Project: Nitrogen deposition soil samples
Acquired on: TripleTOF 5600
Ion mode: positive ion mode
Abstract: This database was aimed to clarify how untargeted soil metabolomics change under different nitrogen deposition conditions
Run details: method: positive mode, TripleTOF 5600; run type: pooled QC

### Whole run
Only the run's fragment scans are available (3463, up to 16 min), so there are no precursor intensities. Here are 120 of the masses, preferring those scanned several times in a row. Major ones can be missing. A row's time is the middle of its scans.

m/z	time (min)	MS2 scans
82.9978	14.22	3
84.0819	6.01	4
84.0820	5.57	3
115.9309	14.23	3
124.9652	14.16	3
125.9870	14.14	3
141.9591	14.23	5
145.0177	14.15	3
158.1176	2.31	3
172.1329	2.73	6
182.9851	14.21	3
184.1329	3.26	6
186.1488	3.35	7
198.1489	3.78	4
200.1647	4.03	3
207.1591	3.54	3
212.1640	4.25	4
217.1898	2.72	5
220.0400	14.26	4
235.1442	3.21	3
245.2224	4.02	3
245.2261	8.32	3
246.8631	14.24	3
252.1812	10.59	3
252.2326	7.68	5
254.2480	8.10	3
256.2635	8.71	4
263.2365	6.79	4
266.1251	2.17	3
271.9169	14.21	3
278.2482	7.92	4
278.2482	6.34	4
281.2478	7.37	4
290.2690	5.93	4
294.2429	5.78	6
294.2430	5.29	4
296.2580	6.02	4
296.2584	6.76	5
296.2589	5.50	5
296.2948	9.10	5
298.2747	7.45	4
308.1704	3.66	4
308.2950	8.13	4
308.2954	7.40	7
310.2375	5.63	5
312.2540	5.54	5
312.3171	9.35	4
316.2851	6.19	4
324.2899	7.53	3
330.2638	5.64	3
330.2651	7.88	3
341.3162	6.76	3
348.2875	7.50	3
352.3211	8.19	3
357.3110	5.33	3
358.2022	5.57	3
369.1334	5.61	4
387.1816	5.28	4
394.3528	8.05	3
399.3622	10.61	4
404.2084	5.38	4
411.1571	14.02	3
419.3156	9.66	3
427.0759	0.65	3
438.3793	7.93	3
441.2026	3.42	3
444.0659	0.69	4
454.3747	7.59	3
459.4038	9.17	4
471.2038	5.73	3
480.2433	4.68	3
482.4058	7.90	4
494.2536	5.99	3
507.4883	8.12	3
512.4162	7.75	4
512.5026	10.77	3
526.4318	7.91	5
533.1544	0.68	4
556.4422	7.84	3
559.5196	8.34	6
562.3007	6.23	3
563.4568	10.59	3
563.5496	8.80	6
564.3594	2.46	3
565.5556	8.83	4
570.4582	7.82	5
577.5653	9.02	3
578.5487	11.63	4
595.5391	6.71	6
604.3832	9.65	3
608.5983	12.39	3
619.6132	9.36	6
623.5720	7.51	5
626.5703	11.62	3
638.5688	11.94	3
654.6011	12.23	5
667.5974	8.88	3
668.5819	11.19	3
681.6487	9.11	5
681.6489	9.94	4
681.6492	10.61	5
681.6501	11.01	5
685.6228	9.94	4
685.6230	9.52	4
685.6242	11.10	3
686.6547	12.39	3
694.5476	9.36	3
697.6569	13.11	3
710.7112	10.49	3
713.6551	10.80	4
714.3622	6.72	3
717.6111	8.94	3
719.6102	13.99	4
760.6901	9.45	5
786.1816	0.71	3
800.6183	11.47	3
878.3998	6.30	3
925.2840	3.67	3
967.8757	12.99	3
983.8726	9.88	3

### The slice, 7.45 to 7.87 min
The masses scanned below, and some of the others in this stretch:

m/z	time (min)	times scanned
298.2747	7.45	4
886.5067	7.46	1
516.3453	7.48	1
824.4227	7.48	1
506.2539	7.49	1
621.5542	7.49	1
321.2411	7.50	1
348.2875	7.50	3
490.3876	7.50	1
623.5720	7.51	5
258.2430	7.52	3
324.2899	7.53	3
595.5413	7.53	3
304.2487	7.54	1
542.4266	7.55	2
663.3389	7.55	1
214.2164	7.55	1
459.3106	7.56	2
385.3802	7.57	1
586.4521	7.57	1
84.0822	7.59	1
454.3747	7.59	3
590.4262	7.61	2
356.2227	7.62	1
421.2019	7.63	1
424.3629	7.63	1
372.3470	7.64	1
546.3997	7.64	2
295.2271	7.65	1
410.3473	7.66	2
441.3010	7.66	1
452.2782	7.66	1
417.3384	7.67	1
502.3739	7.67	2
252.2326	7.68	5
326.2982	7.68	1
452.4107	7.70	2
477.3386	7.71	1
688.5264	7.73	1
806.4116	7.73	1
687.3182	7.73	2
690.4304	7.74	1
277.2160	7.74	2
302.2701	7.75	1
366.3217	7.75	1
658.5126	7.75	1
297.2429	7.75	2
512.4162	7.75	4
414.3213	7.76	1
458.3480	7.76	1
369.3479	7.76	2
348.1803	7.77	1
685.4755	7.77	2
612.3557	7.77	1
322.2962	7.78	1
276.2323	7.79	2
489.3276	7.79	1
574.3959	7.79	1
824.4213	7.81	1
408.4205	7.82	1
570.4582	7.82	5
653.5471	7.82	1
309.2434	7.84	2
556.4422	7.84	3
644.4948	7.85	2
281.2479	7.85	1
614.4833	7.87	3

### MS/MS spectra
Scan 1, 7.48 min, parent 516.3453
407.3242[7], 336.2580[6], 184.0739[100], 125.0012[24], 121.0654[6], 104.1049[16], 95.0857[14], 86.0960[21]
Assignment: Ion formula probably C27H51NO6P+.
Candidates for C27H51NO6P [M]+, with the chance of each: 18% CIML B, CC1CCCCCCCCCCCCCC=CC(OP(=O)(O)OCC[N+](C)(C)C)C=CC=C(O)O1; 82% other
Assigned peaks: 184.0739 C5H15NO4P+; 125.0012 C2H6O4P+; 121.0654 C8H9O+; 95.0857 C7H11+; 86.0960 C5H12N+

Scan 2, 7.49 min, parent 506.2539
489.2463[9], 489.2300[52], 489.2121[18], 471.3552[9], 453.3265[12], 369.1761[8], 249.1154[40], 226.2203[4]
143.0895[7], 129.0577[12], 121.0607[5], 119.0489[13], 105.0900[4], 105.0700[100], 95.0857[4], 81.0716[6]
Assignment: The ion is C30H36NO6+.
Assigned peaks: 489.2300 C30H33O6+; 119.0489 C8H7O+; 105.0900 C5H13O2+; 105.0700 C8H9+; 95.0857 C7H11+

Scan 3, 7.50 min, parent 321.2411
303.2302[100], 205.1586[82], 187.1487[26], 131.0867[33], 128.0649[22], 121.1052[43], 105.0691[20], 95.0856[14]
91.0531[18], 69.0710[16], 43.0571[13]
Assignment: Ion C20H33O3+, likely [M+H]+ of C20H32O3; structure open.
Assigned peaks: 303.2302 C20H31O2+; 205.1586 C14H21O+; 187.1487 C14H19+; 131.0867 C10H11+; 105.0691 C8H9+; 95.0856 C7H11+; 91.0531 C7H7+; 69.0710 C5H9+

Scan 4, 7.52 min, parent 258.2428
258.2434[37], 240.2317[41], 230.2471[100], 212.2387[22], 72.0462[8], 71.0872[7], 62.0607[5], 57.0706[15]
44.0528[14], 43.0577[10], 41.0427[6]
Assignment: Ion C15H32NO2+, likely [M+H]+ of C15H31NO2; structure open.
Candidates for C15H31NO2 [M+H]+, with the chance of each: 20% CCCCCCCCCCCCN(C=O)CCO (in silico); 80% other
Assigned peaks: 258.2434 C15H32NO2+ precursor; 240.2317 C15H30NO+; 230.2471 C14H32NO+; 212.2387 C14H30N+; 62.0607 C2H8NO+; 57.0706 C4H9+

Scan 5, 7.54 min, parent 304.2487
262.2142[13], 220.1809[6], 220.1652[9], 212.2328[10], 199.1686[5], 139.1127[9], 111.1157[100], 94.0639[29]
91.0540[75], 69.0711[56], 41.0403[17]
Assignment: The ion is C16H34NO4+.
Assigned peaks: 199.1686 C12H23O2+; 139.1127 C9H15O+; 111.1157 C8H15+; 91.0540 C7H7+; 69.0711 C5H9+

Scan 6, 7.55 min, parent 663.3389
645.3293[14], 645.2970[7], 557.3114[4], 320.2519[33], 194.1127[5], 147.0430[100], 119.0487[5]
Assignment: Level 4: C37H44F2N4O5 | [M+H]+.
Assigned peaks: 645.3293 C37H43F2N4O4+; 194.1127 C6H16N3O4+; 119.0487 C8H7O+

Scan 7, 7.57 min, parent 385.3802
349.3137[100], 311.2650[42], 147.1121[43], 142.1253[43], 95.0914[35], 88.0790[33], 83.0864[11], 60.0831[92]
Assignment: Low-mass fragments fit 147.1121 C6H15N2O2+, 83.0864 C6H11+. Formula: undetermined. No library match.

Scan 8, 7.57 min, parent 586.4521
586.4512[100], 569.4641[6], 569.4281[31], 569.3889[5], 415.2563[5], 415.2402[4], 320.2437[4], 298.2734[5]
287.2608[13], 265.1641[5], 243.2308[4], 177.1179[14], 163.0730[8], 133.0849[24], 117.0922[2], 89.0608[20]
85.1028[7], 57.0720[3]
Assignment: The ion is C29H64NO10+. Class: Organooxygen compounds.
Assigned peaks: 586.4512 C29H64NO10+ precursor; 569.4281 C29H61O10+; 415.2563 C18H39O10+; 320.2437 C16H34NO5+; 298.2734 C18H36NO2+; 265.1641 C12H25O6+; 243.2308 C15H31O2+; 133.0849 C6H13O3+; 117.0922 C6H13O2+; 89.0608 C4H9O2+

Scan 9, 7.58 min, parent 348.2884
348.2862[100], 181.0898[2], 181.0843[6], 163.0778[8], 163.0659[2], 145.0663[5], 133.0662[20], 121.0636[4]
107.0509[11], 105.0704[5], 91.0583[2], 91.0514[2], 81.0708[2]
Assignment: Low-mass fragments fit 105.0704 C8H9+, 81.0708 C6H9+. Formula: undetermined. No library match.

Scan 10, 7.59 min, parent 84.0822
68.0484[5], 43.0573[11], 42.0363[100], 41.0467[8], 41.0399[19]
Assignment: Mass differences fit C3H6 to 42.0363. Low-mass fragments fit 41.0399 C3H5+. Formula: undetermined. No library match.

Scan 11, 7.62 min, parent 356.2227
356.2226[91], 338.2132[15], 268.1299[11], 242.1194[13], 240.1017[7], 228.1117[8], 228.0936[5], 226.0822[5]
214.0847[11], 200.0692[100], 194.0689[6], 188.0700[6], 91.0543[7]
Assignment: The ion is C22H30NO3+.
Assigned peaks: 356.2226 C22H30NO3+ precursor; 338.2132 C22H28NO2+; 242.1194 C15H16NO2+; 240.1017 C15H14NO2+; 214.0847 C13H12NO2+; 200.0692 C12H10NO2+; 188.0700 C11H10NO2+; 91.0543 C7H7+

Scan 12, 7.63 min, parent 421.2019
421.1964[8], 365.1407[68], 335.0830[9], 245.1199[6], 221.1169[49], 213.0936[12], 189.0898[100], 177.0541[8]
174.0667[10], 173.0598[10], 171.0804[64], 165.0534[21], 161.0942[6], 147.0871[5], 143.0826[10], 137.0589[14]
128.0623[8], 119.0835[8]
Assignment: Ion C26H29O5+, likely [M+H]+ of C26H28O5; structure open.
Candidates for C26H28O5 [M+H]+, with the chance of each: 7% Kanzonol F, COc1c(CC=C(C)C)c(O)cc2c1C1Oc3cc4c(cc3C1CO2)C=CC(C)(C)O4; 5% COc1c(CC=C(C)C)c(O)cc2c1C1Oc3c(ccc4c3C=CC(C)(C)O4)C1CO2; 4% COc1c2c(cc3c1C1Oc4cc5c(cc4C1CO3)C=CC(C)(C)O5)OC(C)(C)CC2 (in silico); 84% other
Assigned peaks: 421.1964 C26H29O5+ precursor; 365.1407 C22H21O5+; 221.1169 C13H17O3+; 189.0898 C12H13O2+; 177.0541 C10H9O3+; 173.0598 C11H9O2+; 171.0804 C12H11O+; 165.0534 C9H9O3+; 137.0589 C8H9O2+

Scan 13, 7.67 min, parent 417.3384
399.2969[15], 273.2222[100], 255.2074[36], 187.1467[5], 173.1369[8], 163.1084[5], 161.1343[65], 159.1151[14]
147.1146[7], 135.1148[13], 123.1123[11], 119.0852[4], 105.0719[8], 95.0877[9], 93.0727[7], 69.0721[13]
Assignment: The ion is C27H45O3+. Possibly formed in the source.

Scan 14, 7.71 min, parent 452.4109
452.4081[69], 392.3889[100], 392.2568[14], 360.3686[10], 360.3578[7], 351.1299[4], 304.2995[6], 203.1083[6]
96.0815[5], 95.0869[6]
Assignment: Ion C28H54NO3+, likely [M+H]+ of C28H53NO3; structure open.
Assigned peaks: 452.4081 C28H54NO3+ precursor; 392.3889 C26H50NO+; 304.2995 C21H38N+; 96.0815 C6H10N+; 95.0869 C7H11+

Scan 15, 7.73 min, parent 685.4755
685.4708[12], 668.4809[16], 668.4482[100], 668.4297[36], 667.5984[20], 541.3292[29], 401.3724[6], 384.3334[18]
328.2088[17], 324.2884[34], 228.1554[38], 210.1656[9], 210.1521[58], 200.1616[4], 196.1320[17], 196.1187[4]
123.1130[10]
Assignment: Ion C35H65N4O9+, likely [M+NH4]+ of C35H61N3O9; structure open. Class: Peptidomimetics.
Candidates for C35H61N3O9 [M+NH4]+, with the chance of each: 14% CCC(C)C1C(=O)OC(C(C)C)C(=O)N(C)C(C(C)C)C(=O)OC(C(C)C)C(=O)N(C)C(C(C)C)C(=O)OC(CC(C)C)C(=O)N1C; 13% Enniatin A1, CCC(C)C1C(=O)OC(C(C)C)C(=O)N(C)C(C(C)CC)C(=O)OC(C(C)C)C(=O)N(C)C(C(C)C)C(=O)OC(C(C)C)C(=O)N1C; 3% Enniatin I, CCC(C)C1OC(=O)C(C(C)C)N(C)C(=O)C(C(C)C)OC(=O)C(C(C)C)N(C)C(=O)C(C(C)CC)OC(=O)C(C(C)C)N(C)C1=O; 70% other
Assigned peaks: 685.4708 C35H65N4O9+ precursor; 668.4482 C35H62N3O9+; 401.3724 C23H49N2O3+; 324.2884 C20H38NO2+; 196.1187 C7H18NO5+

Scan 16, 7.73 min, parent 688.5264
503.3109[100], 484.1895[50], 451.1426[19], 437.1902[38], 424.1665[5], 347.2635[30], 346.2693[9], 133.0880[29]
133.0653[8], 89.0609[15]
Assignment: Ion formula probably C34H74NO12+. A better scan would help confirm this.
Assigned peaks: 503.3109 C22H47O12+; 133.0653 C9H9O+; 89.0609 C4H9O2+

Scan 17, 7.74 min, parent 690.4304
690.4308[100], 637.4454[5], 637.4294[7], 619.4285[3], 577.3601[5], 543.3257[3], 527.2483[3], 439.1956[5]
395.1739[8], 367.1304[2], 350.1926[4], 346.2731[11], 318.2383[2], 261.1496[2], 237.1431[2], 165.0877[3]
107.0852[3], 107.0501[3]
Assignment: Appears at about the same time as scan 15, and the two masses fit one molecule, C35H61N3O9, as [M+NH4]+ there and [M+Na]+ here. Tentatively Enniatin A1, CCC(C)C1C(=O)OC(C(C)C)C(=O)N(C)C(C(C)CC)C(=O)OC(C(C)C)C(=O)N(C)C(C(C)C)C(=O)OC(C(C)C)C(=O)N1C or a related isomer (C35H61N3O9, [M+Na]+). Another ion of the same compound would help confirm this.
Assigned peaks: 690.4308 C35H61N3NaO9+ precursor; 637.4454 C35H61N2O8+; 261.1496 C16H21O3+; 237.1431 C9H21N2O5+; 107.0852 C8H11+; 107.0501 C7H7O+

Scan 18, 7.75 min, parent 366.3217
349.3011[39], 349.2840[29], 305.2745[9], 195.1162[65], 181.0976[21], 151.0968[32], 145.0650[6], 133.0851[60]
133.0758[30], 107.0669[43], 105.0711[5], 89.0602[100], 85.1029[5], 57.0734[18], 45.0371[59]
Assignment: Ion formula probably C19H44NO5+.

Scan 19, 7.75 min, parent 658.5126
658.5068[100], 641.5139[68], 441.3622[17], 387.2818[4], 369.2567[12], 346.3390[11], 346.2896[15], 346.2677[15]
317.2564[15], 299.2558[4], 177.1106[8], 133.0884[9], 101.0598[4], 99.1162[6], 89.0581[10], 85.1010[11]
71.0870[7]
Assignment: The ion is C33H72NO11+. A better scan would help confirm this.

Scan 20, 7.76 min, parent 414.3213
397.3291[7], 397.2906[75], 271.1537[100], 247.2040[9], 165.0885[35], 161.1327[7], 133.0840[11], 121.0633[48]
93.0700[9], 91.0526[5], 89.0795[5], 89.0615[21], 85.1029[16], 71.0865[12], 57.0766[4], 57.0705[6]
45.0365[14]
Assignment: The ion is C23H44NO5+. A better scan would help confirm this.

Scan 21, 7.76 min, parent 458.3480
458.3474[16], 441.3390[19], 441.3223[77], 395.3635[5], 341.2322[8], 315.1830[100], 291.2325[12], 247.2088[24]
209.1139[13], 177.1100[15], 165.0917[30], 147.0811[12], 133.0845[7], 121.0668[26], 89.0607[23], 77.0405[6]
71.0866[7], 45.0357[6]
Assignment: Tentatively CCCCCCC(C)(C)c1ccc(OCCOCCOCCOCCOCCO)cc1 or a related isomer (C25H44O6, [M+NH4]+). Class: Benzene and substituted derivatives.
Candidates for C25H44O6 [M+NH4]+, with the chance of each: 27% CCCCCCC(C)(C)c1ccc(OCCOCCOCCOCCOCCO)cc1; 12% CCCCCCCCCc1ccc(OCCOCCOCCOCCOCCO)cc1; 3% CCC(C)CCC(CC)c1ccc(OCCOCCOCCOCCOCCO)cc1; 58% other
Assigned peaks: 458.3474 C25H48NO6+ precursor; 441.3223 C25H45O6+; 341.2322 C19H33O5+; 315.1830 C16H27O6+; 165.0917 C10H13O2+; 147.0811 C10H11O+; 71.0866 C5H11+

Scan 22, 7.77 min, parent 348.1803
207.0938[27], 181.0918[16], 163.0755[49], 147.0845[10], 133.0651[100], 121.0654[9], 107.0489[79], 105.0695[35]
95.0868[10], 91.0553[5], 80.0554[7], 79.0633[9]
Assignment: Ion C19H26NO5+, likely [M+NH4]+ of C19H22O5; structure open.
Candidates for C19H22O5 [M+NH4]+, with the chance of each: 18% OCC(O)COc1ccc(Cc2ccc(OCC3CO3)cc2)cc1; 6% OCC(O)COc1ccccc1Cc1ccccc1OCC1CO1; 5% OCC(O)COc1ccccc1Cc1ccc(OCC2CO2)cc1; 71% other
Assigned peaks: 163.0755 C10H11O2+; 133.0651 C9H9O+; 121.0654 C8H9O+; 107.0489 C7H7O+; 105.0695 C8H9+; 95.0868 C7H11+; 91.0553 C7H7+

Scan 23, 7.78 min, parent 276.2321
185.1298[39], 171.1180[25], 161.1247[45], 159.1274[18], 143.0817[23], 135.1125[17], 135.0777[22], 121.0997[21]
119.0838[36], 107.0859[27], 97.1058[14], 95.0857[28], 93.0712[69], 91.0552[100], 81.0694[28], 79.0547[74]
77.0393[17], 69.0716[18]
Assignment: Ion formula probably C18H30NO+. A better scan would help confirm this.
Assigned peaks: 107.0859 C8H11+; 95.0857 C7H11+; 93.0712 C7H9+; 91.0552 C7H7+; 81.0694 C6H9+; 79.0547 C6H7+; 77.0393 C6H5+

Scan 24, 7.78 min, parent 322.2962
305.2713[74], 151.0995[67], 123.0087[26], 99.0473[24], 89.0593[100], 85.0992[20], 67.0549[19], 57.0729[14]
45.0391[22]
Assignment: Tentatively 2-[2-(2-undecoxyethoxy)ethoxy]ethanol, CCCCCCCCCCCOCCOCCOCCO or a related isomer (C17H36O4, [M+NH4]+).
Assigned peaks: 305.2713 C17H37O4+; 67.0549 C5H7+

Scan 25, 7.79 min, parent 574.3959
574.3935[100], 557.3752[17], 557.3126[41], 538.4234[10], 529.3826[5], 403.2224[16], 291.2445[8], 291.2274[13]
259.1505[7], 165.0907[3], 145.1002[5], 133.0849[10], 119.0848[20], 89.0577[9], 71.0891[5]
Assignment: Ion formula probably C30H56NO9+. The call may need more than this one scan.

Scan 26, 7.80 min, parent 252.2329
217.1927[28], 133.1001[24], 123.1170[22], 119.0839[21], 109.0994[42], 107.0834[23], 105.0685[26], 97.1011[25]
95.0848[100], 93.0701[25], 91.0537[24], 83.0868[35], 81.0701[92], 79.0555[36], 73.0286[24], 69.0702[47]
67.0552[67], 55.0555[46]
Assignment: Tentatively the lipid FA 16:2 amide (C16H29NO, [M+H]+).
Assigned peaks: 133.1001 C10H13+; 123.1170 C9H15+; 97.1011 C7H13+; 95.0848 C7H11+; 93.0701 C7H9+; 91.0537 C7H7+; 83.0868 C6H11+; 81.0701 C6H9+; 79.0555 C6H7+; 69.0702 C5H9+; 67.0552 C5H7+; 55.0555 C4H7+

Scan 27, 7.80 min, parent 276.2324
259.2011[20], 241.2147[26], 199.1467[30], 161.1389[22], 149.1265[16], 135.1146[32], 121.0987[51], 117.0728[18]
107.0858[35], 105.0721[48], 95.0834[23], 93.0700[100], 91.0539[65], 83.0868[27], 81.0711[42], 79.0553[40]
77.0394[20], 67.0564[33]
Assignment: The ion is C18H30NO+. A better scan would help confirm this.
Assigned peaks: 199.1467 C15H19+; 107.0858 C8H11+; 93.0700 C7H9+; 91.0539 C7H7+; 83.0868 C6H11+; 81.0711 C6H9+; 79.0553 C6H7+; 77.0394 C6H5+

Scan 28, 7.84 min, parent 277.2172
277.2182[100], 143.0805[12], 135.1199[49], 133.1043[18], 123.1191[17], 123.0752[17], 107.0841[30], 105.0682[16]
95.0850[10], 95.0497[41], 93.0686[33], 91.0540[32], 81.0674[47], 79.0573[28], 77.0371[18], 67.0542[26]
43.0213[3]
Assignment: Ion C18H29O2+, likely [M+H]+ of C18H28O2; structure open.

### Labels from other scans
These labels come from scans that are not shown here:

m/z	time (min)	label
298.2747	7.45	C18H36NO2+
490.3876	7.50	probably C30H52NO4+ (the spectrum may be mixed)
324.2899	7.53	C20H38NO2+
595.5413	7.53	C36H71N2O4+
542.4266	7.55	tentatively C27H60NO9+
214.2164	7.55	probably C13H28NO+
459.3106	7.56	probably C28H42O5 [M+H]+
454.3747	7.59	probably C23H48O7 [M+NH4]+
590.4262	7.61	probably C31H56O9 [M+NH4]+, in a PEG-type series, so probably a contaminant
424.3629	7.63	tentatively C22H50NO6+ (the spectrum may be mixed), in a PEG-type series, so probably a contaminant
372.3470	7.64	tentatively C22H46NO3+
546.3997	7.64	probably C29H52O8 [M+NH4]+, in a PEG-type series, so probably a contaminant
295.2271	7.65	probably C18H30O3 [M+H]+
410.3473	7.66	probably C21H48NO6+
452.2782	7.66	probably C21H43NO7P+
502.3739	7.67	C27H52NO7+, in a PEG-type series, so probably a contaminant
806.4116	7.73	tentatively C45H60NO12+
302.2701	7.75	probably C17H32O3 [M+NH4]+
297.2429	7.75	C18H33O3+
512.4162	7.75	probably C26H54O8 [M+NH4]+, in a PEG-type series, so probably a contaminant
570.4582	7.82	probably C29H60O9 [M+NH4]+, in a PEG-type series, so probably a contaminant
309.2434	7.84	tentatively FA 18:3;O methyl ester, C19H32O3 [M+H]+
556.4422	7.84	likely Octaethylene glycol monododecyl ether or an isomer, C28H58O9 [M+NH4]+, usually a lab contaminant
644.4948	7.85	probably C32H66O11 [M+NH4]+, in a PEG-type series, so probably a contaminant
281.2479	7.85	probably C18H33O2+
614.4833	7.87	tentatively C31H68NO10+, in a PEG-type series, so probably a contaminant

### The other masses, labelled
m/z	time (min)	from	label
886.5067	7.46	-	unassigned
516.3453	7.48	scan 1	tentatively C27H51NO6P+
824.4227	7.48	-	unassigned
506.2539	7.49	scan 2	C30H36NO6+
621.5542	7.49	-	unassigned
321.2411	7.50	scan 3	probably C20H32O3 [M+H]+
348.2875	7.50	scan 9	unassigned
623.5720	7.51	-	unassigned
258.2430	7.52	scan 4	probably C15H31NO2 [M+H]+
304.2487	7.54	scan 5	C16H34NO4+
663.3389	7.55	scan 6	probably C37H44F2N4O5 [M+H]+
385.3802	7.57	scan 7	unassigned
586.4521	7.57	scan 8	C29H64NO10+
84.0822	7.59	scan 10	unassigned
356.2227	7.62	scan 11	C22H30NO3+
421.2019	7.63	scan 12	probably C26H28O5 [M+H]+
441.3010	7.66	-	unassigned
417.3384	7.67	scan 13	probably C27H45O3+
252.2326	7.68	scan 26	tentatively FA 16:2 amide, C16H29NO [M+H]+
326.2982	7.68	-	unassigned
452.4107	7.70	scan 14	probably C28H53NO3 [M+H]+
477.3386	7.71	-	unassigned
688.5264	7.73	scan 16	tentatively C34H74NO12+
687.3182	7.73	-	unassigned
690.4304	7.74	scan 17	tentatively Enniatin A1 or an isomer, C35H61N3O9 [M+Na]+
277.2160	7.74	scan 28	probably C18H28O2 [M+H]+
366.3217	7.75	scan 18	tentatively C19H44NO5+
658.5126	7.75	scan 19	probably C33H72NO11+, in a PEG-type series, so probably a contaminant
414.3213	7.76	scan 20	probably C23H44NO5+
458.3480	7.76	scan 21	tentatively CCCCCCC(C)(C)c1ccc(OCCOCCOCCOCCOCCO)cc1 or an isomer, C25H44O6 [M+NH4]+, usually a lab contaminant
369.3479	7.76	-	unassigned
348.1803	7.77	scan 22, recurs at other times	probably C19H22O5 [M+NH4]+ (perhaps background, or a peak's tail)
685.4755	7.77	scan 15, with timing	probably [M+NH4]+ of the molecule that gives 690.4304 (tentatively Enniatin A1 or an isomer)
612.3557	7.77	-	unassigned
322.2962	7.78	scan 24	tentatively 2-[2-(2-undecoxyethoxy)ethoxy]ethanol or an isomer, C17H36O4 [M+NH4]+, usually a lab contaminant
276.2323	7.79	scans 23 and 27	tentatively C18H30NO+
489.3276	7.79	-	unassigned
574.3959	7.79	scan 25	tentatively C30H56NO9+
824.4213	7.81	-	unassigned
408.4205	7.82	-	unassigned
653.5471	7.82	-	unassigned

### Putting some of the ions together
- At 7.74 min, 2 masses probably come from one molecule, tentatively Enniatin A1 or an isomer (C35H61N3O9): 690.4304 [M+Na]+ and 685.4755 [M+NH4]+.